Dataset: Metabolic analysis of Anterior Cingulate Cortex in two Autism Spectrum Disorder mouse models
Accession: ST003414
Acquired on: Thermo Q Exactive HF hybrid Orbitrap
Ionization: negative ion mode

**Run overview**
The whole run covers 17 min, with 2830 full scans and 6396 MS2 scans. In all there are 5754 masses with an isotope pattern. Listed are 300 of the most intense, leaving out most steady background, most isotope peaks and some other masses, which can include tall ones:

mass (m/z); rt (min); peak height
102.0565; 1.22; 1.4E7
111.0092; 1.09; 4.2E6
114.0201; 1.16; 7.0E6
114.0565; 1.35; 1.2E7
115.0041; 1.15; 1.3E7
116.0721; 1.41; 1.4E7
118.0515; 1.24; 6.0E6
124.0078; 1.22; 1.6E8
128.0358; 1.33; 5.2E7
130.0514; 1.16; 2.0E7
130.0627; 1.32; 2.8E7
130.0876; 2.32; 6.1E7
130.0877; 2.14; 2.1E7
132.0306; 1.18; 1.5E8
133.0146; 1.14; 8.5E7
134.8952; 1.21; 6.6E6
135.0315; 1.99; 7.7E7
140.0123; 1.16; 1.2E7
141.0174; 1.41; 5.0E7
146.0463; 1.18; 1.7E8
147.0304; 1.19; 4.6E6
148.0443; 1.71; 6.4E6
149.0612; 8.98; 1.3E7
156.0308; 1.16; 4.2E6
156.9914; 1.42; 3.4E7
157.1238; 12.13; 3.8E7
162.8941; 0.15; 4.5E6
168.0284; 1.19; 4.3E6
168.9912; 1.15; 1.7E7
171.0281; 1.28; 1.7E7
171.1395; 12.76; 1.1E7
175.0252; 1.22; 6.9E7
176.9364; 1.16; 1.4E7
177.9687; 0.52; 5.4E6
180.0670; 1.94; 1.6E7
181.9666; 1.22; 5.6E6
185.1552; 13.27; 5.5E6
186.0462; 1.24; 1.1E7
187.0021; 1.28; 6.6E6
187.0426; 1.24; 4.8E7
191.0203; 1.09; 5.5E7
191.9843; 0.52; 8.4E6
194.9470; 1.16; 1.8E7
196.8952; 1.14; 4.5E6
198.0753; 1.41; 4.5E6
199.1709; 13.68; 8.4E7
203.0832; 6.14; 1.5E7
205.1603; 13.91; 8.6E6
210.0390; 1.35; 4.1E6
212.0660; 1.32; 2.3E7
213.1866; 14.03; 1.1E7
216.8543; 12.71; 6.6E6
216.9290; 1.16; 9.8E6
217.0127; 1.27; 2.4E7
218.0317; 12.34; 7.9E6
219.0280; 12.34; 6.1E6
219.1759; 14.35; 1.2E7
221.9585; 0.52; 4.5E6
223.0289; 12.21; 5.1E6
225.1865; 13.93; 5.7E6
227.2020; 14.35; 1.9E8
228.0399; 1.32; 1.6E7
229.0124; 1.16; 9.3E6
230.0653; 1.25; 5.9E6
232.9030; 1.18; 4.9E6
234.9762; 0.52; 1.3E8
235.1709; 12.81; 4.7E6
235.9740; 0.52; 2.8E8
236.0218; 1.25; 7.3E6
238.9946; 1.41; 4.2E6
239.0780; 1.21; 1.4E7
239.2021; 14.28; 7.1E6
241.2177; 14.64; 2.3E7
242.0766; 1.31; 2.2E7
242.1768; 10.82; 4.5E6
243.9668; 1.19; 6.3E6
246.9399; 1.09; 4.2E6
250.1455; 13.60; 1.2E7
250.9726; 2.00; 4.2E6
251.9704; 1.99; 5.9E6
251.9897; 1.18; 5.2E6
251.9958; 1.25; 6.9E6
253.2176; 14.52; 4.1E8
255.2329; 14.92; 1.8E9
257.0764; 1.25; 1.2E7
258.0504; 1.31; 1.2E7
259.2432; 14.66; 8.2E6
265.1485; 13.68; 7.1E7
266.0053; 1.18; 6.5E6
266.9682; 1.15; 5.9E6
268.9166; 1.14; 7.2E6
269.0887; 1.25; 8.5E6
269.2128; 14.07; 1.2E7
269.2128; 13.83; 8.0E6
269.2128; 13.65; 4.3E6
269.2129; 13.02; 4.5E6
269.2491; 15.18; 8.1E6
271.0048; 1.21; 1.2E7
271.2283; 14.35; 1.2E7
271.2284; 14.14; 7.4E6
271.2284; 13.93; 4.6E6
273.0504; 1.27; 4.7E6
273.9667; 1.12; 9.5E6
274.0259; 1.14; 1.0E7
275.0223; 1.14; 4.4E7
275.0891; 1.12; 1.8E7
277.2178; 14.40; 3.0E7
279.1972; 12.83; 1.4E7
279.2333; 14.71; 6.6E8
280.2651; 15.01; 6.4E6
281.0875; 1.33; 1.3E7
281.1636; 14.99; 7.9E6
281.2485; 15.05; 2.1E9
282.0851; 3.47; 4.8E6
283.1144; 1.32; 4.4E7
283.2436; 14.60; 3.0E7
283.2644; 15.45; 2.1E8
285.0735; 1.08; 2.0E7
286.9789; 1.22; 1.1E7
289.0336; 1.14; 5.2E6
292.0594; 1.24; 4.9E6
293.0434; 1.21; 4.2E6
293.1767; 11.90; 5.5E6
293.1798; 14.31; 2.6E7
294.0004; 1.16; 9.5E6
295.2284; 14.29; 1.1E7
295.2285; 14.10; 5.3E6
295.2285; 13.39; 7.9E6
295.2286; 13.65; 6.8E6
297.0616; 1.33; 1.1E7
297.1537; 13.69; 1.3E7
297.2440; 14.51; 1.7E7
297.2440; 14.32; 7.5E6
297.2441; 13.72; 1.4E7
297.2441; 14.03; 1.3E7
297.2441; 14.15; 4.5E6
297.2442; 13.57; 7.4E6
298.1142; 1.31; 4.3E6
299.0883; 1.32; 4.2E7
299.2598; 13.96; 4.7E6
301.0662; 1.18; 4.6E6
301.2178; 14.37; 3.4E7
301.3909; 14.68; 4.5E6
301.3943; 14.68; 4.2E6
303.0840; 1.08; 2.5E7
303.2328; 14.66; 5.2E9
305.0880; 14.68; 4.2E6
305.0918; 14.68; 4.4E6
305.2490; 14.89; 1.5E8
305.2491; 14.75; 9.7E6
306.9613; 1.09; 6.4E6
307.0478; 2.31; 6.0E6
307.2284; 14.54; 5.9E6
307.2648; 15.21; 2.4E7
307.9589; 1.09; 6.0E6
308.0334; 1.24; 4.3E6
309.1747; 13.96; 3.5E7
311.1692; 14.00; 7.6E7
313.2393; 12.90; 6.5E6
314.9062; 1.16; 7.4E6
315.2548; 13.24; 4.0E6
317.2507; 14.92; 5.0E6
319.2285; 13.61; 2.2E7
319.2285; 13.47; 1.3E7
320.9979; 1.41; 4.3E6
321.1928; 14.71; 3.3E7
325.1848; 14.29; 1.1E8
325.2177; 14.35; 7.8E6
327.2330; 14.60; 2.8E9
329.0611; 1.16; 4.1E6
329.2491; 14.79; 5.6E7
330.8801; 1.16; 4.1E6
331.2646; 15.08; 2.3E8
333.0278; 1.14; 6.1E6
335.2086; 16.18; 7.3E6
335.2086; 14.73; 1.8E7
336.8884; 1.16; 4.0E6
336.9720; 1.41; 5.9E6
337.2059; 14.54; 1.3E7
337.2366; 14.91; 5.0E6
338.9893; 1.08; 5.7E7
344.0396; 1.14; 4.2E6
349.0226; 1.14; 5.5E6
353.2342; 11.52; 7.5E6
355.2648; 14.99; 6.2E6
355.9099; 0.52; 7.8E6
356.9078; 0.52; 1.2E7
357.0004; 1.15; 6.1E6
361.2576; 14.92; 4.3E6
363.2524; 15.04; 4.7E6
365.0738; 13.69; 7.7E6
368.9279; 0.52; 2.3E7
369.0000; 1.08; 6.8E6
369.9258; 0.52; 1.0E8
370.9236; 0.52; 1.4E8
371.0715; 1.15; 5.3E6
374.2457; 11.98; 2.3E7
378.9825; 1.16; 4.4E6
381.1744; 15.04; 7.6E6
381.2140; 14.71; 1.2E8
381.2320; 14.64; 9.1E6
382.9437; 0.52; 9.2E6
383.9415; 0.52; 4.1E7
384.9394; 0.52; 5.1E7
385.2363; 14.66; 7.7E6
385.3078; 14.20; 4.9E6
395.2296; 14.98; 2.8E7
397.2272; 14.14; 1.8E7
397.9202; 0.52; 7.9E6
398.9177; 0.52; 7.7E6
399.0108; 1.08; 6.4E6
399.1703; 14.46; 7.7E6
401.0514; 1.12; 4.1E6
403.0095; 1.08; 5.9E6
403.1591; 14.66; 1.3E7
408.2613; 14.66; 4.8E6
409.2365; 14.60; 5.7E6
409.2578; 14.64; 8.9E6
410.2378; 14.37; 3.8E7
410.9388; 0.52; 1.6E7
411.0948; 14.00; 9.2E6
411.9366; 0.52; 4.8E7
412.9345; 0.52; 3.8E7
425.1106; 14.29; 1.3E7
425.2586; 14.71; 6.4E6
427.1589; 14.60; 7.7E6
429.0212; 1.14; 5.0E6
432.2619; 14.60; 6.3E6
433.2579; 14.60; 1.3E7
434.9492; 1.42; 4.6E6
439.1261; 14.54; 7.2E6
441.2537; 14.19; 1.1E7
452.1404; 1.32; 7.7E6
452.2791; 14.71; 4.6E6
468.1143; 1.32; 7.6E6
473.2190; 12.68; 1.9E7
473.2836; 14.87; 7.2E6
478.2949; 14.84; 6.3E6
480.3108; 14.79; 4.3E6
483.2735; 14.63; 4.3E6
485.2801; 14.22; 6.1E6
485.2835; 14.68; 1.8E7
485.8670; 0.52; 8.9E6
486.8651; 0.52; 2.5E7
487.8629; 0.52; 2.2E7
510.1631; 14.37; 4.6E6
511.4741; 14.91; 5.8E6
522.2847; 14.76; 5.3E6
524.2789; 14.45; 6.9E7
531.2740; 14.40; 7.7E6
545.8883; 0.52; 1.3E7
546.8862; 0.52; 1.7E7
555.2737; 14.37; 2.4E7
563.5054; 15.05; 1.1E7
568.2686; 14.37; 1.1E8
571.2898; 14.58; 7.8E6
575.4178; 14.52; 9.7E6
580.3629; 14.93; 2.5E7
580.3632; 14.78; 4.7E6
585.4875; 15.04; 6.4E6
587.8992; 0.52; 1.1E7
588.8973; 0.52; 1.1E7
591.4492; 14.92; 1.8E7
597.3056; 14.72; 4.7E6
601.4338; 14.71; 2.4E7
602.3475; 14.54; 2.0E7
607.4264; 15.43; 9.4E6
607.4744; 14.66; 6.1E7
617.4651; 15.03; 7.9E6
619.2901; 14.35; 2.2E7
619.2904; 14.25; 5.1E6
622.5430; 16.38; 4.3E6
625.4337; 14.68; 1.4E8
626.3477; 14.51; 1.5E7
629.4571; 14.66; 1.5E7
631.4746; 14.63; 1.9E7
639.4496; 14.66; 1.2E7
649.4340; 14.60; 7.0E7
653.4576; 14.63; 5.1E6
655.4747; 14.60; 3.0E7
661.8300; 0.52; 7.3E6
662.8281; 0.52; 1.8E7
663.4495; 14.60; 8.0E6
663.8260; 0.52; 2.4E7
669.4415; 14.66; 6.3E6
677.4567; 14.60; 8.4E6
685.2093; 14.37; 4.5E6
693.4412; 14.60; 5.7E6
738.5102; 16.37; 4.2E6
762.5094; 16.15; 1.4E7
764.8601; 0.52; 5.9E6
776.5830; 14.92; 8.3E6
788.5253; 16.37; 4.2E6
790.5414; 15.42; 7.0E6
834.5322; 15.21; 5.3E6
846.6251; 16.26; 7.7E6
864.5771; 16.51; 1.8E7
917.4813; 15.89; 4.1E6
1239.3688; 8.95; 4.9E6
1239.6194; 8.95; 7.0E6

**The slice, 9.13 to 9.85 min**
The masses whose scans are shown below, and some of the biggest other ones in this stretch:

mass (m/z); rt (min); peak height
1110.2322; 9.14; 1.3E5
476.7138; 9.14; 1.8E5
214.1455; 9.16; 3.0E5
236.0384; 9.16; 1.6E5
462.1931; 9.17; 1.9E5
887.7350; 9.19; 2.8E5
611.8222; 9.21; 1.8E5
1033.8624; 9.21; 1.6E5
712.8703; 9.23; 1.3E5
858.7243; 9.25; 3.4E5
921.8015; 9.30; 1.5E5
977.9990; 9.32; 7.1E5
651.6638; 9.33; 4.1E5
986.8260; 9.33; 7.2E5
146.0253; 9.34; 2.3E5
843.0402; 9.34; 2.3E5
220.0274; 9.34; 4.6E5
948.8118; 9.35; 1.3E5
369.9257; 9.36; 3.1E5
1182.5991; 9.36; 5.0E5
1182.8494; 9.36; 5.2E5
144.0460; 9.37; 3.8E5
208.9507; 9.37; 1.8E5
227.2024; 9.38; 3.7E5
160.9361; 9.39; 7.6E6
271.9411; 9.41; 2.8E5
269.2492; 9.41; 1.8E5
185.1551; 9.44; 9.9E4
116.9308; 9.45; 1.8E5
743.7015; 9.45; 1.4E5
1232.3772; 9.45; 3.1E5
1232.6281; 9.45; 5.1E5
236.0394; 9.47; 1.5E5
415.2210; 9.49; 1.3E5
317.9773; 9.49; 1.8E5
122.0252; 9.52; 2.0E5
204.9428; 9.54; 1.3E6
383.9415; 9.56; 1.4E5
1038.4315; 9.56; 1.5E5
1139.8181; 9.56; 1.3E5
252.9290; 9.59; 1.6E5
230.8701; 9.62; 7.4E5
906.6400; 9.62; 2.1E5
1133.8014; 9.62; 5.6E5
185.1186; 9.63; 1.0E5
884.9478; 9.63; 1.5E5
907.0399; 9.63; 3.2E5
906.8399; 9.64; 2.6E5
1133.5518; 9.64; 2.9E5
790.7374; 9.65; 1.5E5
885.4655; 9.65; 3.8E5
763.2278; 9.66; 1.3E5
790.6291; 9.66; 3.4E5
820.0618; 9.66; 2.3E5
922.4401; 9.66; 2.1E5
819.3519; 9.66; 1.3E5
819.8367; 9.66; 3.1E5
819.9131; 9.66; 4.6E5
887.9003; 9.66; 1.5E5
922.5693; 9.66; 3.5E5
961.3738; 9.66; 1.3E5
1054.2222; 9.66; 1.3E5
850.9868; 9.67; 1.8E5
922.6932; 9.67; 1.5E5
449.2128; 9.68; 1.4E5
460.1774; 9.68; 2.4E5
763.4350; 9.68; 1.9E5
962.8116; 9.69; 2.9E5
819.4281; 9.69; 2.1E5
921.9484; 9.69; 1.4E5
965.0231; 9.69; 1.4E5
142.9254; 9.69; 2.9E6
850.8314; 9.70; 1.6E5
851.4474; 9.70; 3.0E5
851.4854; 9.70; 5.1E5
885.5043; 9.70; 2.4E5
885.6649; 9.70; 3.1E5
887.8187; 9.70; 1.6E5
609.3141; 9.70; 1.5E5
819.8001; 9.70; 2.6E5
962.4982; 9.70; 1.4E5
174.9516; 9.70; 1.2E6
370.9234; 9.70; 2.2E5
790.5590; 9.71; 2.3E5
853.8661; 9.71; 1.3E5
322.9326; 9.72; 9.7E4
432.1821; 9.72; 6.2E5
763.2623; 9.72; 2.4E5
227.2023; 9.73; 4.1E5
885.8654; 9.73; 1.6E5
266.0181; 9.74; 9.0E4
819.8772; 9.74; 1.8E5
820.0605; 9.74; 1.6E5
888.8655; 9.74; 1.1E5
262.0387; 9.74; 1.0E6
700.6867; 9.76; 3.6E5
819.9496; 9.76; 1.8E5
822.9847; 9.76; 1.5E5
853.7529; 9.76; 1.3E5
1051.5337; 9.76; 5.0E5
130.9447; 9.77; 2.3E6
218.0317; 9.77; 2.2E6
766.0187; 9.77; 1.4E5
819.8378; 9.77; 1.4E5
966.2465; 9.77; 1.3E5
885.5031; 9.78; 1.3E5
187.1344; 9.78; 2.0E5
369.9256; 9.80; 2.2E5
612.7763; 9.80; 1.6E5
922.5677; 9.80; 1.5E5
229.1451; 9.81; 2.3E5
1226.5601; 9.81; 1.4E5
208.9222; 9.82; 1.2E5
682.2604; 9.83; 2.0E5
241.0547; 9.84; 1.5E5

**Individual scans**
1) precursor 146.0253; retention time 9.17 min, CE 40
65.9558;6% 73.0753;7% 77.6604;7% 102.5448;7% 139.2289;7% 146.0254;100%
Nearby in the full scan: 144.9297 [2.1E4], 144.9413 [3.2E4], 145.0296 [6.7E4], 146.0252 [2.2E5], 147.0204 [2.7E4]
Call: Best ion formula, uncertain: C8H4NO2-. A better scan would help confirm this.

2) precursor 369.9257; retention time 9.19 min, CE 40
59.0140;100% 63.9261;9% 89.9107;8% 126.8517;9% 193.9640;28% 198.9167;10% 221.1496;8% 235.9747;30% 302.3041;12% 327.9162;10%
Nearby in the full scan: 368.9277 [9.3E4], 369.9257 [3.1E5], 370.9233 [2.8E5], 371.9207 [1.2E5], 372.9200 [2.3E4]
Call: Reads as inorganic or metal-containing ion. Estimated probability 0.80.

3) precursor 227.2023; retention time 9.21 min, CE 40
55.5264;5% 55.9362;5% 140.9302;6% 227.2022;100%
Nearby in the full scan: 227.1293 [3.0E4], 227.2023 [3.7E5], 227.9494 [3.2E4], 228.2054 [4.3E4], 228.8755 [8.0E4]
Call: Best ion formula, uncertain: C14H27O2-. A better scan would help confirm this.

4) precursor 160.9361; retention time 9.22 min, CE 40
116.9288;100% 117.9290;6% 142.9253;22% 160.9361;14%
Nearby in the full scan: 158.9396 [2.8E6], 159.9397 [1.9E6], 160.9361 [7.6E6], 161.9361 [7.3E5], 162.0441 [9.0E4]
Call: Reads as inorganic or metal-containing ion. Estimated probability 0.80.

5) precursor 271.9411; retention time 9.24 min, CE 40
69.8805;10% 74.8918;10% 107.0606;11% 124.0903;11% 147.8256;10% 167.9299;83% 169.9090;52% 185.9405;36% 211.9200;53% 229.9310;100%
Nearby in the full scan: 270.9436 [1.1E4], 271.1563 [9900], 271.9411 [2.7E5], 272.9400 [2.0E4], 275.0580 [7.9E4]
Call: Reads as inorganic or metal-containing ion. Estimated probability 0.80.

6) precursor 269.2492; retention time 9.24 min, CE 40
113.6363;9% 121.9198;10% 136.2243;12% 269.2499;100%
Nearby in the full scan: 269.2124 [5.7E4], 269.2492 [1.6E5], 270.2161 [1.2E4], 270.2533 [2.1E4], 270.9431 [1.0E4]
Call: Best ion formula, uncertain: C17H33O2-. A better scan would help confirm this.

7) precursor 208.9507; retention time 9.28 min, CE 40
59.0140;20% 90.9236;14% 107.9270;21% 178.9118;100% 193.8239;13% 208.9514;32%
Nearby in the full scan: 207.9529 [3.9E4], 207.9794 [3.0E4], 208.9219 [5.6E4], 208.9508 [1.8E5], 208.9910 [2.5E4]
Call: Reads as inorganic or metal-containing ion. A better scan would help confirm this. Estimated probability 0.78.

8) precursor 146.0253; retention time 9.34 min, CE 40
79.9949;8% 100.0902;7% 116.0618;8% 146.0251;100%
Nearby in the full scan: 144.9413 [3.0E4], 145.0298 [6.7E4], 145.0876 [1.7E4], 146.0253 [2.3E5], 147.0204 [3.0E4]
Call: Best ion formula, uncertain: C8H4NO2-.

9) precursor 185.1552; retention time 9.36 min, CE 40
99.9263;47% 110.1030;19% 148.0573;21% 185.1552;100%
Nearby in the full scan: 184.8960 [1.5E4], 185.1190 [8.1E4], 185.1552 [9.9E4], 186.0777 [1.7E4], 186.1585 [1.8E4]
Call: The ion is C11H21O2-. The spectrum may be mixed.

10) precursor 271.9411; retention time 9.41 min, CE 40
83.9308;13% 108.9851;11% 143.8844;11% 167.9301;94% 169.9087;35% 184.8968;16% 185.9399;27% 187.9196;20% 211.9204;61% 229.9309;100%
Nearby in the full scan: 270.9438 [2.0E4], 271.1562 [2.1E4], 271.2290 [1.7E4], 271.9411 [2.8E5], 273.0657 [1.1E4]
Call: Reads as inorganic or metal-containing ion. Estimated probability 0.80.

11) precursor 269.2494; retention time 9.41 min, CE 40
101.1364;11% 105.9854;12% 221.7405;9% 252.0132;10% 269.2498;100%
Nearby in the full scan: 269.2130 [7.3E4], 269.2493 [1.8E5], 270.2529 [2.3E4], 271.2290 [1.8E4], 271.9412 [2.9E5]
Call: The ion is C17H33O2-.

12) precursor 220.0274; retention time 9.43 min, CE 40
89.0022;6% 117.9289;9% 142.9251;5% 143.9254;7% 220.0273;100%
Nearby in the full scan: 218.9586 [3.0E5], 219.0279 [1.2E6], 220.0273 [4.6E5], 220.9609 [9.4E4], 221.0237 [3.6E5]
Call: Reads as inorganic or metal-containing ion. Estimated probability 0.80.

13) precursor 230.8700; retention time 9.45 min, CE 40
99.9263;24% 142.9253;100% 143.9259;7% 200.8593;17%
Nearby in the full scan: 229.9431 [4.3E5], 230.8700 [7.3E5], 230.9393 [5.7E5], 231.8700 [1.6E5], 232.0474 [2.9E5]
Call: Reads as inorganic or metal-containing ion. Estimated probability 0.80. The spectrum may be mixed.

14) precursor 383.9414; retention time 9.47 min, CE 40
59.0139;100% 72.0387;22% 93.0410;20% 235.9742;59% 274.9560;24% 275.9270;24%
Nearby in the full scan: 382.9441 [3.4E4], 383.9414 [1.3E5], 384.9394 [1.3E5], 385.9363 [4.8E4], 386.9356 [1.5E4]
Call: Reads as inorganic or metal-containing ion. Estimated probability 0.80.

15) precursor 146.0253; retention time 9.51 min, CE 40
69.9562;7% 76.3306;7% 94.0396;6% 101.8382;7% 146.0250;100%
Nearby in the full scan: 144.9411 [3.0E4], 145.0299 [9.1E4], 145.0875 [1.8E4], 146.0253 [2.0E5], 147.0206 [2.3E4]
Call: Best ion formula, uncertain: C8H4NO2-. A better scan would help confirm this.

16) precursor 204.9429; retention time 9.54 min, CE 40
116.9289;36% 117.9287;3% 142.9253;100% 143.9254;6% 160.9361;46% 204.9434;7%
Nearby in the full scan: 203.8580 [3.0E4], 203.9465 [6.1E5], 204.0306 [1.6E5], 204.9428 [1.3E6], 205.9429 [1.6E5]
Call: Reads as inorganic or metal-containing ion. Estimated probability 0.80.

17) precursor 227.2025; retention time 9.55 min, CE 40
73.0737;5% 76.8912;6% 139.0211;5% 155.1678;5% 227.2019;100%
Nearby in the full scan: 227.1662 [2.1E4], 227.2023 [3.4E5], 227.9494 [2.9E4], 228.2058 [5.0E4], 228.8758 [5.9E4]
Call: Best ion formula, uncertain: C14H27O2-.

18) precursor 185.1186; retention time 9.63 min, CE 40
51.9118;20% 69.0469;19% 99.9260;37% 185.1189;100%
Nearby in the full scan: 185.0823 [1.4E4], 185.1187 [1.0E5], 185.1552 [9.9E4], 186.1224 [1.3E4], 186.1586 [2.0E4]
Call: The ion is C10H17O3-. The spectrum may be mixed.

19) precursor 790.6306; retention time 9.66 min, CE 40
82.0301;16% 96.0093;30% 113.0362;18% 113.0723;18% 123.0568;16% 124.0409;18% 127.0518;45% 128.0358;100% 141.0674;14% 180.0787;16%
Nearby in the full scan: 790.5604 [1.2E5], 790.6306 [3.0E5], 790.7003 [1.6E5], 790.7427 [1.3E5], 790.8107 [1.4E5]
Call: Unknown. The spectrum may be mixed.

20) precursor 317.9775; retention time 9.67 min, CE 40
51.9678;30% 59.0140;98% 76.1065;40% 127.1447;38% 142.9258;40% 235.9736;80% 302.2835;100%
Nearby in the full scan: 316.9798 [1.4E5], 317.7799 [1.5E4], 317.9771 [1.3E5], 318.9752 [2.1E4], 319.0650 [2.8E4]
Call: Reads as salt cluster ion (C6H11NO8PNaK-). Estimated probability 0.83.

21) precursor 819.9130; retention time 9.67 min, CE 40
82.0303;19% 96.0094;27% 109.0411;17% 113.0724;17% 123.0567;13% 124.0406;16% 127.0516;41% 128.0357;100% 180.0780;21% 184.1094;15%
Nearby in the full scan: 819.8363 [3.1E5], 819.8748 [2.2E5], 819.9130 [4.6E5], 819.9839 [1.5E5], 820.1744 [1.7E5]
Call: No confident match or formula. The spectrum may be mixed.

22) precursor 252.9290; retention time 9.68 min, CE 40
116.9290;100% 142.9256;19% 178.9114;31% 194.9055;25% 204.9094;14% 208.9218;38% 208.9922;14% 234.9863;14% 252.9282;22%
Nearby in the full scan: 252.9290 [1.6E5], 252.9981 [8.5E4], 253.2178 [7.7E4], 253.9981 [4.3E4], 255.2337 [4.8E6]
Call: Reads as inorganic or metal-containing ion. Estimated probability 0.80. The spectrum may be mixed.

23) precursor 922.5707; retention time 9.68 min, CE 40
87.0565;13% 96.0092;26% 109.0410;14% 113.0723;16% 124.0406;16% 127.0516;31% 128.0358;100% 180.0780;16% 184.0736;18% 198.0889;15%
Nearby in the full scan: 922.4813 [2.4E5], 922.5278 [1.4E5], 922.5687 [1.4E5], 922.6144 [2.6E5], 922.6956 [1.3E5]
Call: No confident match or formula. The spectrum may be mixed.

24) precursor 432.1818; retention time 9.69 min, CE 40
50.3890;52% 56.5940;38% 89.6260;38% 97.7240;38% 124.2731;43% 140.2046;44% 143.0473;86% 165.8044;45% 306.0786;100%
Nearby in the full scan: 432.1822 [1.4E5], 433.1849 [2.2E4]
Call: The ion is C18H30N3O7S-. A better scan would help confirm this. Much of the strong signal is not assigned to this ion.

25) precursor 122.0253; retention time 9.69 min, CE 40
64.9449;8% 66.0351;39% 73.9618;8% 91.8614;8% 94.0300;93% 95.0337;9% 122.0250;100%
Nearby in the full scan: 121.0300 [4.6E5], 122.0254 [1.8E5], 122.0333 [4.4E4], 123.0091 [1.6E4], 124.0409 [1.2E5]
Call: Likely formula C6H5NO2 ([M-H]-, ion C6H4NO2-). Estimated probability 0.93.
Peak assignments: m/z 66.0351 C4H4N- (loss of C2O2); m/z 94.0300 C5H4NO- (loss of CO); m/z 122.0250 C6H4NO2- precursor

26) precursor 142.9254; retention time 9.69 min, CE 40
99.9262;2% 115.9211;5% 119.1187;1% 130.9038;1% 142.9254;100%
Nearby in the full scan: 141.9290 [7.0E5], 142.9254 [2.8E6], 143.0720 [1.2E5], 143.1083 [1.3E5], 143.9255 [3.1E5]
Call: Best ion formula, uncertain: C3BrN2-. A better scan would help confirm this.

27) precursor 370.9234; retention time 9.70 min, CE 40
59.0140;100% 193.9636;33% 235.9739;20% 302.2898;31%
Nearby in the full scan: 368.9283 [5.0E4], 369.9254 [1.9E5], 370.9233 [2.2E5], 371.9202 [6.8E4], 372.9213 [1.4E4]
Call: Reads as inorganic or metal-containing ion. Estimated probability 0.80.

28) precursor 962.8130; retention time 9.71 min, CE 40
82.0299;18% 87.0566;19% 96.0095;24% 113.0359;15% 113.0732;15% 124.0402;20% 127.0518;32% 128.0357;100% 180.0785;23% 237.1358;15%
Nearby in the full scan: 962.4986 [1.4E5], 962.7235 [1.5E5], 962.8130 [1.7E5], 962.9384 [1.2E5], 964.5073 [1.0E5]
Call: Not annotated. The spectrum may be mixed.

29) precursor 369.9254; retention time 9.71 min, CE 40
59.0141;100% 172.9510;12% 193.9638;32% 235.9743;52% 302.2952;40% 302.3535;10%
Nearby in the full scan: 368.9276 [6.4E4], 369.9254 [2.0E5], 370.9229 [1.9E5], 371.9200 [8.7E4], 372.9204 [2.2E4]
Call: Reads as inorganic or metal-containing ion. Estimated probability 0.80.

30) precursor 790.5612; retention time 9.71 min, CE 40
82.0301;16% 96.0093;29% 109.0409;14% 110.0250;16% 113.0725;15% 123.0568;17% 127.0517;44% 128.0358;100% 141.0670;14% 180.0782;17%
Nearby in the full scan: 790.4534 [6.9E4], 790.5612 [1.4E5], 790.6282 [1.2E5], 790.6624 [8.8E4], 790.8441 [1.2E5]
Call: Not annotated. The spectrum may be mixed.

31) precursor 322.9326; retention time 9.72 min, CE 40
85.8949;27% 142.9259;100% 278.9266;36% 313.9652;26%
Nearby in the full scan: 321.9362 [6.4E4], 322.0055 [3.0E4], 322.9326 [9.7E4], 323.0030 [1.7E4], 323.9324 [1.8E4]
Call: Reads as inorganic or metal-containing ion. Estimated probability 0.65.

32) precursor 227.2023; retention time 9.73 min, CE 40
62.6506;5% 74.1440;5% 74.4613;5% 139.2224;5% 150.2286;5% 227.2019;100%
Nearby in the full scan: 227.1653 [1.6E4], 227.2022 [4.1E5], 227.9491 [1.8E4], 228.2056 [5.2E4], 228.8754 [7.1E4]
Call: Best ion formula, uncertain: C14H27O2-. A better scan would help confirm this.

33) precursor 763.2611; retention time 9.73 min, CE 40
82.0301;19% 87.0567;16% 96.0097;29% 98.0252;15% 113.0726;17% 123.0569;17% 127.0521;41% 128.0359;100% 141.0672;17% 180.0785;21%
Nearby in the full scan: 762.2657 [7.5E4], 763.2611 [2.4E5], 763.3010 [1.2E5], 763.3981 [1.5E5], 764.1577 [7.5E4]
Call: Unassigned. The spectrum may be mixed.

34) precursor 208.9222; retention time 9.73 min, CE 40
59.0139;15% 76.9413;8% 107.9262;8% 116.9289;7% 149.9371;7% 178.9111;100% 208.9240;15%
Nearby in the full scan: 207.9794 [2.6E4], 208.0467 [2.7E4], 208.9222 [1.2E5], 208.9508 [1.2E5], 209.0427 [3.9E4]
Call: Reads as inorganic or metal-containing ion. Estimated probability 0.80. The spectrum may be mixed.

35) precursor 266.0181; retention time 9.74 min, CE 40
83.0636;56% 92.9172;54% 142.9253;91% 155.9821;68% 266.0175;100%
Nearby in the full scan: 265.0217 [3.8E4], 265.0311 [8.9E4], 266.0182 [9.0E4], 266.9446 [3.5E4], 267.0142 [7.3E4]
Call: Reads as inorganic or metal-containing ion. Estimated probability 0.65.

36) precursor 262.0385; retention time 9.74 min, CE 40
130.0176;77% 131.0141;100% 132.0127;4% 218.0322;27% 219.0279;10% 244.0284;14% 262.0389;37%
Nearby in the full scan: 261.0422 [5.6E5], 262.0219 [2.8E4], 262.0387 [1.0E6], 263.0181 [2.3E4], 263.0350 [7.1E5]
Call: Reads as metal adduct ion. Estimated probability 0.60.

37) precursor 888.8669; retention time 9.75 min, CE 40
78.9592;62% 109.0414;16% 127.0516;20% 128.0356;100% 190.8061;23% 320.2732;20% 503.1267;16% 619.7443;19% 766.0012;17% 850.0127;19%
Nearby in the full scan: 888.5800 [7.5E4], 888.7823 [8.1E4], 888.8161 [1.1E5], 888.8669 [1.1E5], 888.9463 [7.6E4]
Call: Unknown. The spectrum may be mixed.

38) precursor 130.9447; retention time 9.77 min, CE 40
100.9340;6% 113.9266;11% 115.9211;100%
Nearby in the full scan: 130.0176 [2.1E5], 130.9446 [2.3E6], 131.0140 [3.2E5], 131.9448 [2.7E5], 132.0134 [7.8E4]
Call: Reads as inorganic or metal-containing ion. Estimated probability 0.80.

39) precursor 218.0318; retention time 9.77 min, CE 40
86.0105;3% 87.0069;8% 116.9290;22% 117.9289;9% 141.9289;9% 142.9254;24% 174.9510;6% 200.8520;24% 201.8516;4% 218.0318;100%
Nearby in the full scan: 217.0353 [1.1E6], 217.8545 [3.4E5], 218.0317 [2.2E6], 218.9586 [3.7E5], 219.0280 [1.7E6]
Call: Reads as inorganic or metal-containing ion. Estimated probability 0.80.

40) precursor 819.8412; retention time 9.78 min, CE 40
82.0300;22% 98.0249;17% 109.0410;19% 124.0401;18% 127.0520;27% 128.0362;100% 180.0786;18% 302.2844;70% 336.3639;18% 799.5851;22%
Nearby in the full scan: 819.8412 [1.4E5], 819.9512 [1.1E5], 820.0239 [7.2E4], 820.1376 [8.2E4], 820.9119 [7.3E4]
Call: Unassigned. The spectrum may be mixed.

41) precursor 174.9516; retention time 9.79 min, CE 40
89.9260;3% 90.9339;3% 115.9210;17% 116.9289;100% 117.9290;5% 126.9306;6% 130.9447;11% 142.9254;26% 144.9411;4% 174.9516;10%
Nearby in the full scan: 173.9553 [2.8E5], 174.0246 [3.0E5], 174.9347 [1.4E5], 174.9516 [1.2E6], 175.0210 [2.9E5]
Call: Reads as inorganic or metal-containing ion. Estimated probability 0.80.

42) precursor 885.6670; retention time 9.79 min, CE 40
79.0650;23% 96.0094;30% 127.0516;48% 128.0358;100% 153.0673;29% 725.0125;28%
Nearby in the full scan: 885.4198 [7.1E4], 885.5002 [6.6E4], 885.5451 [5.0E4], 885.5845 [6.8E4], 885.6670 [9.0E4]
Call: No confident match or formula. The spectrum may be mixed.

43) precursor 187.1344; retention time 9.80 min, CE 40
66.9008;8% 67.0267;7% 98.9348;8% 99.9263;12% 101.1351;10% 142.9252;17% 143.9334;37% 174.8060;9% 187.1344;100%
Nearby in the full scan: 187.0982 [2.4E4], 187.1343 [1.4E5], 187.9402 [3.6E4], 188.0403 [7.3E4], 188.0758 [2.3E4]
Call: Best ion formula, uncertain: C10H19O3-. A better scan would help confirm this.

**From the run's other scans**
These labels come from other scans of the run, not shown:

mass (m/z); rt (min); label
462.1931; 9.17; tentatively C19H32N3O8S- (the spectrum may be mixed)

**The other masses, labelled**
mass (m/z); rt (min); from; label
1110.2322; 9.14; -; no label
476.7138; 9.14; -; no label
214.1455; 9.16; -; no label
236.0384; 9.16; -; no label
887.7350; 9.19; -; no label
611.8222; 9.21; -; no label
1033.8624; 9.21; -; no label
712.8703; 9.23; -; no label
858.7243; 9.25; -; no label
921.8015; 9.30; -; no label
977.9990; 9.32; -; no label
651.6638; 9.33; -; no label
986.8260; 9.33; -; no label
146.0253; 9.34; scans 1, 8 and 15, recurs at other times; tentatively C8H4NO2- (perhaps background, or a peak's tail)
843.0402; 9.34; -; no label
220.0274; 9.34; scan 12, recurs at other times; probably an inorganic or metal-containing ion (perhaps background, or a peak's tail)
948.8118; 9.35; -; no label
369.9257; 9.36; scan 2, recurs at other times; probably an inorganic or metal-containing ion (perhaps background, or a peak's tail)
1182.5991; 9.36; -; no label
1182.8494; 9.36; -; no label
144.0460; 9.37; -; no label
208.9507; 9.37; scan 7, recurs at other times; probably an inorganic or metal-containing ion (perhaps background, or a peak's tail)
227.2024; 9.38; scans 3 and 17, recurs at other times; tentatively C14H27O2- (perhaps background, or a peak's tail)
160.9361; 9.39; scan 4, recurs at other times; probably an inorganic or metal-containing ion (perhaps background, or a peak's tail)
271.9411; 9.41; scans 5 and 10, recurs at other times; probably an inorganic or metal-containing ion (perhaps background, or a peak's tail)
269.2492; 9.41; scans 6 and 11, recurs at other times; tentatively C17H33O2- (perhaps background, or a peak's tail)
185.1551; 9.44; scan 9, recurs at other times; probably C11H21O2- (the spectrum may be mixed) (perhaps background, or a peak's tail)
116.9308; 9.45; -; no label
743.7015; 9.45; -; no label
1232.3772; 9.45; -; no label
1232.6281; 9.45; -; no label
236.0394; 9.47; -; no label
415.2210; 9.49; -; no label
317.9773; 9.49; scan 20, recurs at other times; probably a salt cluster ion (perhaps background, or a peak's tail)
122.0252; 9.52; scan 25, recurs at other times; probably C6H5NO2 [M-H]- (perhaps background, or a peak's tail)
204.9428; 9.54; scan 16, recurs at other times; probably an inorganic or metal-containing ion (perhaps background, or a peak's tail)
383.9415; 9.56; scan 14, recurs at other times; probably an inorganic or metal-containing ion (perhaps background, or a peak's tail)
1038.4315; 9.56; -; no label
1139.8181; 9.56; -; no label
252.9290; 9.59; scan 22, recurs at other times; probably an inorganic or metal-containing ion (perhaps background, or a peak's tail)
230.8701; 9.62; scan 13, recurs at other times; probably an inorganic or metal-containing ion (perhaps background, or a peak's tail)
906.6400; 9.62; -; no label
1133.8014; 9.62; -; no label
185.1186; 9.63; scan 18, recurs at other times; probably C10H17O3- (the spectrum may be mixed) (perhaps background, or a peak's tail)
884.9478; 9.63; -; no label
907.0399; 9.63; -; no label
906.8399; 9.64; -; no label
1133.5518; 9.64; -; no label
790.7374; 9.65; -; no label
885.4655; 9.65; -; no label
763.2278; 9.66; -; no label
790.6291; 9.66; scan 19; no label
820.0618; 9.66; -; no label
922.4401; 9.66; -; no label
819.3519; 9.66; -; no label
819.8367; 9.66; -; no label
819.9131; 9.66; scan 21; no label
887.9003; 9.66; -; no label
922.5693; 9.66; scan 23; no label
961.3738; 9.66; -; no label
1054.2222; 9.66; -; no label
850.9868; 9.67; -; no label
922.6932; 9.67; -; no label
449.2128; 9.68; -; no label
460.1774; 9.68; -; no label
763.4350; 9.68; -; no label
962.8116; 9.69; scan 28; no label
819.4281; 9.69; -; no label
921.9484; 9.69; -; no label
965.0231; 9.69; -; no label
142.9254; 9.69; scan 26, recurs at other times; tentatively C3BrN2- (perhaps background, or a peak's tail)
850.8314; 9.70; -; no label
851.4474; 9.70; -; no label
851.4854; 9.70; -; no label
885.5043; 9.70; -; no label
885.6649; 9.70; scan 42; no label
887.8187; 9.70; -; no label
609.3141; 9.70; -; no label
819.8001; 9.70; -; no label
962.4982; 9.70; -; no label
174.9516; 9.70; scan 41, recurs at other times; probably an inorganic or metal-containing ion (perhaps background, or a peak's tail)
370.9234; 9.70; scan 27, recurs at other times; probably an inorganic or metal-containing ion (perhaps background, or a peak's tail)
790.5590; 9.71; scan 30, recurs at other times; no label (perhaps background, or a peak's tail)
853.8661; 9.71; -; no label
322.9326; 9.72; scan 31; probably an inorganic or metal-containing ion
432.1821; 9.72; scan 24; probably C18H30N3O7S- (the spectrum may be mixed)
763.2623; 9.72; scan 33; no label
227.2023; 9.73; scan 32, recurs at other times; tentatively C14H27O2- (perhaps background, or a peak's tail)
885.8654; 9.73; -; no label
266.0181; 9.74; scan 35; probably an inorganic or metal-containing ion
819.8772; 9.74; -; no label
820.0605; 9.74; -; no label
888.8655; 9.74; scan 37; no label
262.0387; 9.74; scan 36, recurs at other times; probably a metal adduct ion (perhaps background, or a peak's tail)
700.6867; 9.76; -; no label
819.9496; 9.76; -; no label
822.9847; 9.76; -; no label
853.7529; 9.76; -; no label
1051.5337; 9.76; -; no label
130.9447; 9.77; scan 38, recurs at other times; probably an inorganic or metal-containing ion (perhaps background, or a peak's tail)
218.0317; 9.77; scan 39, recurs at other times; probably an inorganic or metal-containing ion (perhaps background, or a peak's tail)
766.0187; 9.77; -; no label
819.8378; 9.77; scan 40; no label
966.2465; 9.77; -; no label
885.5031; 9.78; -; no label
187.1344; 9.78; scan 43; tentatively C10H19O3-
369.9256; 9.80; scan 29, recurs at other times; probably an inorganic or metal-containing ion (perhaps background, or a peak's tail)
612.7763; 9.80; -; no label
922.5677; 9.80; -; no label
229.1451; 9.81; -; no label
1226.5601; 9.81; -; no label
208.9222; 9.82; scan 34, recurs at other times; probably an inorganic or metal-containing ion (perhaps background, or a peak's tail)
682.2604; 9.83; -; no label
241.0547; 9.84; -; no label